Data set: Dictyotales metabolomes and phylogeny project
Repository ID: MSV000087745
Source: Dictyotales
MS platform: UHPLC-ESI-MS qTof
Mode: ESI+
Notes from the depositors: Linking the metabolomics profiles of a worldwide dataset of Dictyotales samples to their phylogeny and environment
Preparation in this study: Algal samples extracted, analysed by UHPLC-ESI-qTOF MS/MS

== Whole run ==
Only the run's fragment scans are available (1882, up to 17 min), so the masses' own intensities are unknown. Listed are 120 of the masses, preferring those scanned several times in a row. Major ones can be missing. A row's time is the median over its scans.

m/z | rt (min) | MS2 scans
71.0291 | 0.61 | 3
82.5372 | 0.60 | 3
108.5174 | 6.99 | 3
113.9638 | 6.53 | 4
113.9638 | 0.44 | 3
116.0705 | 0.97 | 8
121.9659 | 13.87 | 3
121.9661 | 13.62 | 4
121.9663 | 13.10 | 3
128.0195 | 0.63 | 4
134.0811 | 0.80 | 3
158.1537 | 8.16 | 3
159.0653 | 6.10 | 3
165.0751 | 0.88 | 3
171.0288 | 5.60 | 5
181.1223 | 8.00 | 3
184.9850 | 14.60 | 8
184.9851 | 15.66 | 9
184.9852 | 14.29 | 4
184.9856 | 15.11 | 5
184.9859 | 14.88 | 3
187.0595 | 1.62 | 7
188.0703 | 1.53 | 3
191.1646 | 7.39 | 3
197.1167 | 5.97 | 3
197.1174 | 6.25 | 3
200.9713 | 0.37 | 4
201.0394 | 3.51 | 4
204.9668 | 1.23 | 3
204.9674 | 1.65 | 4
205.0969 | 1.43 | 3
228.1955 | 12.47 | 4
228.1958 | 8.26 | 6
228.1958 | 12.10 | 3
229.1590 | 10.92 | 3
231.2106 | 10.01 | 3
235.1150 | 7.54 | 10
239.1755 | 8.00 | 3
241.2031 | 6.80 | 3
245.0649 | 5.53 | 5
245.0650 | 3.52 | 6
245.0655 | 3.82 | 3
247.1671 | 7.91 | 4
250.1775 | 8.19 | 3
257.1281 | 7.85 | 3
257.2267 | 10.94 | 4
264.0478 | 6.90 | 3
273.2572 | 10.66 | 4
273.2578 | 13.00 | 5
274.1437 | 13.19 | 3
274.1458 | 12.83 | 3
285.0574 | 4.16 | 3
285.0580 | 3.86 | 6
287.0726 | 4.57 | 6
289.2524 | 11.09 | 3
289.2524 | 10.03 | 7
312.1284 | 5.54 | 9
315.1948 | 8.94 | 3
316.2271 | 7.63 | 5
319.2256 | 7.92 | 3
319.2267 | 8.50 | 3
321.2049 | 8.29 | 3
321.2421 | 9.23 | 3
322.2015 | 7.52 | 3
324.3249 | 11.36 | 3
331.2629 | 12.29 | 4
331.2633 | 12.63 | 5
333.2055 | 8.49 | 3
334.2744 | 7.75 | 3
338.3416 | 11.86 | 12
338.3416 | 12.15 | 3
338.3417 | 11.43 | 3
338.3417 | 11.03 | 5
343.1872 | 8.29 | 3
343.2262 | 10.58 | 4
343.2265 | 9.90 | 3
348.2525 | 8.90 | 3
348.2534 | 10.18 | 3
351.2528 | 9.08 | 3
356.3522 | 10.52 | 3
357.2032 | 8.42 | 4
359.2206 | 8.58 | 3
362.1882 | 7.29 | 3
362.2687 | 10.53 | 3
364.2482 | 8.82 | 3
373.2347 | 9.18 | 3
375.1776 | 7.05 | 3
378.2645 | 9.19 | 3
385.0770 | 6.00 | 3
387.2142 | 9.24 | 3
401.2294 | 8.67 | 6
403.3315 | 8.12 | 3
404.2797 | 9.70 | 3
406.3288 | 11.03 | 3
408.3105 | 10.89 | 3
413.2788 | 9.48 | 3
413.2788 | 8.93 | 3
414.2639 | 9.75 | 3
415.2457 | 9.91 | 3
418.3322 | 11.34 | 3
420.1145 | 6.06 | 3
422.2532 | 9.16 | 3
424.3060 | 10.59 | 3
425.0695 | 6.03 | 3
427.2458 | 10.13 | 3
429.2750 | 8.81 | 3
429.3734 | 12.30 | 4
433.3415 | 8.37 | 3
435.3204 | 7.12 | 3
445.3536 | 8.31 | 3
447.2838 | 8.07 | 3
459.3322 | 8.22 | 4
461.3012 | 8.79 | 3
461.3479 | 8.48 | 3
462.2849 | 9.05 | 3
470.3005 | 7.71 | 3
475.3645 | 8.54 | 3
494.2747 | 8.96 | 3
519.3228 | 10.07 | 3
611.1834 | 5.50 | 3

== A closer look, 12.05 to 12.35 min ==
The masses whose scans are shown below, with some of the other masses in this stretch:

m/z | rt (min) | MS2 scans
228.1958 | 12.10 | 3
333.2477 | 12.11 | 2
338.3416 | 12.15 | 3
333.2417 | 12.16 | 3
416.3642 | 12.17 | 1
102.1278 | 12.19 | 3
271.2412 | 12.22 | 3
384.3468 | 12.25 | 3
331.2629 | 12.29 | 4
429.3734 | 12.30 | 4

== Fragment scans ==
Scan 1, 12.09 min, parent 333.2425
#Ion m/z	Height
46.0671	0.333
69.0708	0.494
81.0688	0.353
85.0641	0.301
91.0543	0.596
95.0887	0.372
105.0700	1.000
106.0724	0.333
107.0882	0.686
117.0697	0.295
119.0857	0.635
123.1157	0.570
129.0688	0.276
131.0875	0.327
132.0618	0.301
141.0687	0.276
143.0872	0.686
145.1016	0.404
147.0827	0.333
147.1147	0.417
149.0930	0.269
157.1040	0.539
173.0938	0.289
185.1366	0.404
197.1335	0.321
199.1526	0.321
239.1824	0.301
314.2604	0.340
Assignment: Tentative composition C21H33O3+. Some main peaks are unassigned, so the spectrum may be mixed.

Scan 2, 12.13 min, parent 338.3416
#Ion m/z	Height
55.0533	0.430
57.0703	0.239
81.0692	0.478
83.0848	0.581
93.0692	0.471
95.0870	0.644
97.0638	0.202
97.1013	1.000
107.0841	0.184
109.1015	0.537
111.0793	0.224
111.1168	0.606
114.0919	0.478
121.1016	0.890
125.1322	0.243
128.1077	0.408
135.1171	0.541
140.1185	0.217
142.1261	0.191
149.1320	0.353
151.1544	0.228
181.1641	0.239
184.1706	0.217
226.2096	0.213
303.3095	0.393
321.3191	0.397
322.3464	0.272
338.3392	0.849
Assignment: Small ions: 135.1171 C10H15+, 128.1077 C7H14NO+, 125.1322 C9H17+, 121.1016 C9H13+, 114.0919 C6H12NO+, 111.1168 C8H15+, 109.1015 C8H13+, 97.1013 C7H13+, 93.0692 C7H9+, 83.0848 C6H11+, 81.0692 C6H9+, 57.0703 C4H9+, 55.0533 C4H7+. No formula scored well. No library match.

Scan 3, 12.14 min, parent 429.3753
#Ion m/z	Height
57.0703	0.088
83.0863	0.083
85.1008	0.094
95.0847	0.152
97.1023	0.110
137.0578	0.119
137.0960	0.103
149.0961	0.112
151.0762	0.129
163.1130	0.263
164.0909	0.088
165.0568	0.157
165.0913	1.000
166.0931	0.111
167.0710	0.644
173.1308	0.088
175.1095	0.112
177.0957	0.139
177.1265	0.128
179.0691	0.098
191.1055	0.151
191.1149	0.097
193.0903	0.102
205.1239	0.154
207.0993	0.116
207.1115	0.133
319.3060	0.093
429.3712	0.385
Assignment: Small ions: 167.0710 C9H11O3+, 151.0762 C9H11O2+, 149.0961 C10H13O+, 95.0847 C7H11+, 85.1008 C6H13+, 83.0863 C6H11+, 57.0703 C4H9+. No formula scored well. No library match.

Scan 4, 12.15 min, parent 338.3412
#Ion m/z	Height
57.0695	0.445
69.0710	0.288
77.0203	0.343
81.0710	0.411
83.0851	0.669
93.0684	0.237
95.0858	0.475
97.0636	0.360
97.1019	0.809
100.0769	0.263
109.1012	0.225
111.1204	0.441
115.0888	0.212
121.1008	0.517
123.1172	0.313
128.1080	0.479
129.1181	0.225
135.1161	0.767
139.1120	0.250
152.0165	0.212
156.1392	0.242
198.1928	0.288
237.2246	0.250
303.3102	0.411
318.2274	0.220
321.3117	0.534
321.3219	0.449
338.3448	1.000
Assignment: Candidate ion formulas, none certain: C22H44NO+ 0.69. Top candidate: [M+H]+ of C22H43NO. Under C22H44NO+: assigned product ions: 156.1392 C9H18NO+, 139.1120 C9H15O+, 135.1161 C10H15+, 123.1172 C9H15+, 121.1008 C9H13+, 109.1012 C8H13+, 97.1019 C7H13+, 95.0858 C7H11+, 83.0851 C6H11+, 57.0695 C4H9+. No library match.

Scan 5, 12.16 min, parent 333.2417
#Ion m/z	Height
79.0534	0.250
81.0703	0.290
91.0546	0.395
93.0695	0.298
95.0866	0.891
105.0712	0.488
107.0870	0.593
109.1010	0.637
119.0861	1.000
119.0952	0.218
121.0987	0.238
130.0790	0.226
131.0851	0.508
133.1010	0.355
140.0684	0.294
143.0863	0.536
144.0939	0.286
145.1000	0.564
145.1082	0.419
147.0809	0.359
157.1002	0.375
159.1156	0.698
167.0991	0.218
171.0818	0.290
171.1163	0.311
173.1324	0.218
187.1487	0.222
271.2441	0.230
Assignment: Ion formula C21H33O3+; adduct and structure open.

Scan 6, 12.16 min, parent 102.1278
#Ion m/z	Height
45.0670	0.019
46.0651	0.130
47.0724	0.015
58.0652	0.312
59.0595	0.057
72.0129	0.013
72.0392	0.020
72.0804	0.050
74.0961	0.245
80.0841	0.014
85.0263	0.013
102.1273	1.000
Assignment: Tentative composition C6H16N+. This spectrum alone may not be enough to confirm it. Confidence 0.75.
Peaks: 46.0651 C2H8N+ loss of C4H8; 58.0652 C3H8N+ loss of C3H8; 72.0804 C4H10N+ loss of C2H6; 74.0961 C4H12N+ loss of C2H4; 102.1273 C6H16N+ precursor
Structure candidates for C6H15N [M+H]+, most likely first: Triethylamine, CCN(CC)CC: 0.52; something else: 0.48

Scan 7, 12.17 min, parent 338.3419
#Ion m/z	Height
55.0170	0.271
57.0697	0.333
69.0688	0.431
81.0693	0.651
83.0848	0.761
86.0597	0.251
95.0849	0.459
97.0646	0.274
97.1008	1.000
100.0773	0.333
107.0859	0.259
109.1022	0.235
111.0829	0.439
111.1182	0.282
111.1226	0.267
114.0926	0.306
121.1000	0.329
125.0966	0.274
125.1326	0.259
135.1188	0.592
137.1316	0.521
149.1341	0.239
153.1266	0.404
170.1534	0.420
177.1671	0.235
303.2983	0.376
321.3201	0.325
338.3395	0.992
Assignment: Probably FA 22:1 amide, C22H43NO, as [M+H]+.

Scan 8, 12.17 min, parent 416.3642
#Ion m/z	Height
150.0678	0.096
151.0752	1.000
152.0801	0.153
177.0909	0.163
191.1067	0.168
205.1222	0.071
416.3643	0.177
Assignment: Candidate ion formulas, none certain: C24H51NO2P+ 0.08. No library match.

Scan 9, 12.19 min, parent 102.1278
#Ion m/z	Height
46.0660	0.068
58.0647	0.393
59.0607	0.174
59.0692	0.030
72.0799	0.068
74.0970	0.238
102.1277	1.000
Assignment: Likely Triethylamine, CCN(CC)CC (C6H15N, [M+H]+). Confidence 0.82. Likely class: Organonitrogen compounds.
Peaks: 46.0660 C2H8N+ loss of C4H8; 58.0647 C3H8N+ loss of C3H8; 72.0799 C4H10N+ loss of C2H6; 74.0970 C4H12N+ loss of C2H4; 102.1277 C6H16N+ precursor
Structure candidates for C6H15N [M+H]+, most likely first: Triethylamine, CCN(CC)CC: 0.82; something else: 0.18

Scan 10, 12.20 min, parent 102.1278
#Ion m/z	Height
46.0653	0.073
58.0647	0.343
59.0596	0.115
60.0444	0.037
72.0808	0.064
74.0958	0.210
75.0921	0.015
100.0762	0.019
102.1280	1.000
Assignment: Likely Triethylamine, CCN(CC)CC (C6H15N, [M+H]+). Confidence 0.82.
Peaks: 46.0653 C2H8N+ loss of C4H8; 58.0647 C3H8N+ loss of C3H8; 72.0808 C4H10N+ loss of C2H6; 74.0958 C4H12N+ loss of C2H4; 102.1280 C6H16N+ precursor
Structure candidates for C6H15N [M+H]+, most likely first: Triethylamine, CCN(CC)CC: 0.82; something else: 0.18

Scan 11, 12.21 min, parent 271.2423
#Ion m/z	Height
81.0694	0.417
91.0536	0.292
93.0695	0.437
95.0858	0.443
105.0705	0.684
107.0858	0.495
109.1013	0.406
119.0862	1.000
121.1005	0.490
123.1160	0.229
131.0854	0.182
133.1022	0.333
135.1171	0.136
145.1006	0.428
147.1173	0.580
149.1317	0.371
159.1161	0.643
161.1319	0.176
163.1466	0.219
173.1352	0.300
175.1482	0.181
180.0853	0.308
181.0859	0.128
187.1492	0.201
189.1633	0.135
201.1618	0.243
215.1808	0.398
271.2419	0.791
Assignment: Ion formula C20H31+; adduct and structure open. Confidence 1.00.
Peaks: 81.0694 C6H9+; 91.0536 C7H7+; 93.0695 C7H9+; 95.0858 C7H11+; 105.0705 C8H9+; 107.0858 C8H11+; 109.1013 C8H13+; 119.0862 C9H11+; 121.1005 C9H13+; 123.1160 C9H15+; 131.0854 C10H11+; 135.1171 C10H15+; 145.1006 C11H13+; 147.1173 C11H15+; 149.1317 C11H17+; 159.1161 C12H15+; 161.1319 C12H17+; 175.1482 C13H19+ loss of C7H12; 189.1633 C14H21+ loss of C6H10; 271.2419 C20H31+ precursor

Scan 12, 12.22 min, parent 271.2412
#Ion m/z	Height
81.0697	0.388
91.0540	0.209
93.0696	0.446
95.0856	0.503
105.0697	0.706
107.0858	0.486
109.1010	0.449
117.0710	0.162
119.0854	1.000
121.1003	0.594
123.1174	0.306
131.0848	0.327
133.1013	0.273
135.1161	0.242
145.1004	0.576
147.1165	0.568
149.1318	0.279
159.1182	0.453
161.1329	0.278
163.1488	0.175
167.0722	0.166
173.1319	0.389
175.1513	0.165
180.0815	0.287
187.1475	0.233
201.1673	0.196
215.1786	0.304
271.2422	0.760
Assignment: Ion formula C20H31+; adduct and structure open. Confidence 1.00.
Peaks: 81.0697 C6H9+; 91.0540 C7H7+; 93.0696 C7H9+; 95.0856 C7H11+; 105.0697 C8H9+; 107.0858 C8H11+; 109.1010 C8H13+; 119.0854 C9H11+; 121.1003 C9H13+; 123.1174 C9H15+; 131.0848 C10H11+; 133.1013 C10H13+; 135.1161 C10H15+; 145.1004 C11H13+; 147.1165 C11H15+; 149.1318 C11H17+; 161.1329 C12H17+; 163.1488 C12H19+; 173.1319 C13H17+ loss of C7H14; 187.1475 C14H19+ loss of C6H12; 215.1786 C16H23+ loss of C4H8; 271.2422 C20H31+ precursor

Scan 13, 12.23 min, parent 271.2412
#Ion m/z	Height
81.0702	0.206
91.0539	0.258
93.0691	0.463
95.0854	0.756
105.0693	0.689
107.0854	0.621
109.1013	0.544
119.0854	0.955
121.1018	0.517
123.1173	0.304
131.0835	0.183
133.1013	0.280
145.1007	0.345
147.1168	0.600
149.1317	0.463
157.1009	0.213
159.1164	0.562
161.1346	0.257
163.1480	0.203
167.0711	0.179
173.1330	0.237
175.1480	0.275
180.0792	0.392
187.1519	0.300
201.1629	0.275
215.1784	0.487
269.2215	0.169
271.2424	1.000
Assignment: Ion formula C20H31+; adduct and structure open. Confidence 1.00.
Peaks: 81.0702 C6H9+; 91.0539 C7H7+; 93.0691 C7H9+; 95.0854 C7H11+; 105.0693 C8H9+; 107.0854 C8H11+; 109.1013 C8H13+; 119.0854 C9H11+; 121.1018 C9H13+; 123.1173 C9H15+; 133.1013 C10H13+; 145.1007 C11H13+; 147.1168 C11H15+; 149.1317 C11H17+; 157.1009 C12H13+; 159.1164 C12H15+; 163.1480 C12H19+; 173.1330 C13H17+ loss of C7H14; 175.1480 C13H19+ loss of C7H12; 201.1629 C15H21+ loss of C5H10; 215.1784 C16H23+ loss of C4H8; 271.2424 C20H31+ precursor

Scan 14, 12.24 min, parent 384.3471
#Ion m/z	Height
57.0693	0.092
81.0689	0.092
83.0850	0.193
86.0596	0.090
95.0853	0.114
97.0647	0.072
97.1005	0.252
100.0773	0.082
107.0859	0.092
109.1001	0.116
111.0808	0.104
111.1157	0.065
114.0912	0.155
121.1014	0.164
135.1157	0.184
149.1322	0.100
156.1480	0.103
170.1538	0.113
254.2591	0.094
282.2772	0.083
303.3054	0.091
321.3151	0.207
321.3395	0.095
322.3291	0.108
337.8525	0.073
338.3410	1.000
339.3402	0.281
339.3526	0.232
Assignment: Likely formula C23H45NO3 ([M+H]+, ion C23H46NO3+). Confidence 0.93.
Peaks: 57.0693 C4H9+; 81.0689 C6H9+; 83.0850 C6H11+; 86.0596 C4H8NO+; 95.0853 C7H11+; 97.0647 C6H9O+; 97.1005 C7H13+; 107.0859 C8H11+; 111.0808 C7H11O+; 114.0912 C6H12NO+; 121.1014 C9H13+; 149.1322 C11H17+; 170.1538 C10H20NO+; 303.3054 C22H39+; 321.3151 C22H41O+ loss of CH5NO2; 338.3410 C22H44NO+ loss of CH2O2

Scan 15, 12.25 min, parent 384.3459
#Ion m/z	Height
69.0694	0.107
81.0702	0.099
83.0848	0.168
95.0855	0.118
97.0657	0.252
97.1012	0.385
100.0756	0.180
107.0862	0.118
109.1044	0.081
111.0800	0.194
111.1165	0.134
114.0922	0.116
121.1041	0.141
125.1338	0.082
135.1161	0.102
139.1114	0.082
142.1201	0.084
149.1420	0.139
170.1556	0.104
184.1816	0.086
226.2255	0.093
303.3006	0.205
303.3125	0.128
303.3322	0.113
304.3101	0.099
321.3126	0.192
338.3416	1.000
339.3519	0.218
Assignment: Ion formula C23H46NO3+; adduct and structure open. Confidence 0.99.
Peaks: 69.0694 C5H9+; 81.0702 C6H9+; 83.0848 C6H11+; 95.0855 C7H11+; 97.0657 C6H9O+; 97.1012 C7H13+; 100.0756 C5H10NO+; 107.0862 C8H11+; 111.0800 C7H11O+; 111.1165 C8H15+; 114.0922 C6H12NO+; 135.1161 C10H15+; 139.1114 C9H15O+; 338.3416 C22H44NO+ loss of CH2O2

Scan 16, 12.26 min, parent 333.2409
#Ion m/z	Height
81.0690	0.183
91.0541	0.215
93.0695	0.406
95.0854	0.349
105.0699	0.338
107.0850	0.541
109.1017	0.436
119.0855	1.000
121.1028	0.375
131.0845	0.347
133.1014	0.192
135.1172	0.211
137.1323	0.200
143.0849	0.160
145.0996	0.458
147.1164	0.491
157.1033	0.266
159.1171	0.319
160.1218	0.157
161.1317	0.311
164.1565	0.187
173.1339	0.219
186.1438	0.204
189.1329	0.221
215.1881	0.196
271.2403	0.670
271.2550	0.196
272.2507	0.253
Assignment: Ion formula C21H33O3+; adduct and structure open. Confidence 1.00.
Peaks: 81.0690 C6H9+; 91.0541 C7H7+; 93.0695 C7H9+; 95.0854 C7H11+; 105.0699 C8H9+; 107.0850 C8H11+; 109.1017 C8H13+; 119.0855 C9H11+; 133.1014 C10H13+; 135.1172 C10H15+; 137.1323 C10H17+; 143.0849 C11H11+; 147.1164 C11H15+; 159.1171 C12H15+; 161.1317 C12H17+; 272.2507 C20H32+•
Structure candidates for C21H32O3 [M+H]+, most likely first: 5beta-dihydrodeoxycorticosterone, CC12CCC(=O)CC1CCC1C2CCC2(C)C(C(=O)CO)CCC12: 0.07; 21-Hydroxypregnenolone, CC12CCC(O)CC1=CCC1C2CCC2(C)C(C(=O)CO)CCC12: 0.05; Alfaxalone, CC(=O)C1CCC2C3CCC4CC(O)CCC4(C)C3C(=O)CC12C: 0.04; something else: 0.84

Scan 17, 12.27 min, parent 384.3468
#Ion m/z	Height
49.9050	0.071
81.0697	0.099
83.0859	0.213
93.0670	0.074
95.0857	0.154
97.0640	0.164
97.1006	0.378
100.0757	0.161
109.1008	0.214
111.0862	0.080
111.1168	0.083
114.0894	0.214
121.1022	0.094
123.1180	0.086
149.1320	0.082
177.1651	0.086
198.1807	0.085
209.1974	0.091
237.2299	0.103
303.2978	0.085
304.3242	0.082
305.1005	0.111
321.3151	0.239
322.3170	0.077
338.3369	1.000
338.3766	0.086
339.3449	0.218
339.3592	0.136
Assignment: Likely formula C23H45NO3 ([M+H]+, ion C23H46NO3+).

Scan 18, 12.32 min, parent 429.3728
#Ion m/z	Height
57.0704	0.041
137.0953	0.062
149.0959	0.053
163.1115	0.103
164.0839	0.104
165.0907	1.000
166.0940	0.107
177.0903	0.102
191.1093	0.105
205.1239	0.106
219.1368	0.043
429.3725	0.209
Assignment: Likely formula C29H48O2 ([M+H]+, ion C29H49O2+). Confidence 0.73.
Peaks: 57.0704 C4H9+; 137.0953 C9H13O+; 149.0959 C10H13O+; 163.1115 C11H15O+; 164.0839 C10H12O2+•; 165.0907 C10H13O2+; 177.0903 C11H13O2+; 219.1368 C14H19O2+; 429.3725 C29H49O2+ precursor

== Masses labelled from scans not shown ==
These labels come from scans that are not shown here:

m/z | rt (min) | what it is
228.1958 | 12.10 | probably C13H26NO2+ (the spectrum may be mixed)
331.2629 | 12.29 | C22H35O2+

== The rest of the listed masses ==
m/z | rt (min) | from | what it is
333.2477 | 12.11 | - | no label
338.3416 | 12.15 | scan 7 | likely FA 22:1 amide, C22H43NO [M+H]+, usually a lab contaminant
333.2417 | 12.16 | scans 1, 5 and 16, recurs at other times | tentatively C21H33O3+ (the spectrum may be mixed) (perhaps background, or a peak's tail)
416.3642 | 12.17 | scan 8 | no label
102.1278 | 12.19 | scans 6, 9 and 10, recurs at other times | likely Triethylamine, C6H15N [M+H]+, usually a lab contaminant (perhaps background, or a peak's tail)
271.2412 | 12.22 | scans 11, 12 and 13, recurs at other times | C20H31+ (perhaps background, or a peak's tail)
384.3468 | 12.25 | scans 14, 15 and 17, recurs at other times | probably C23H45NO3 [M+H]+ (perhaps background, or a peak's tail)
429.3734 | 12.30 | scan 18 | probably C29H48O2 [M+H]+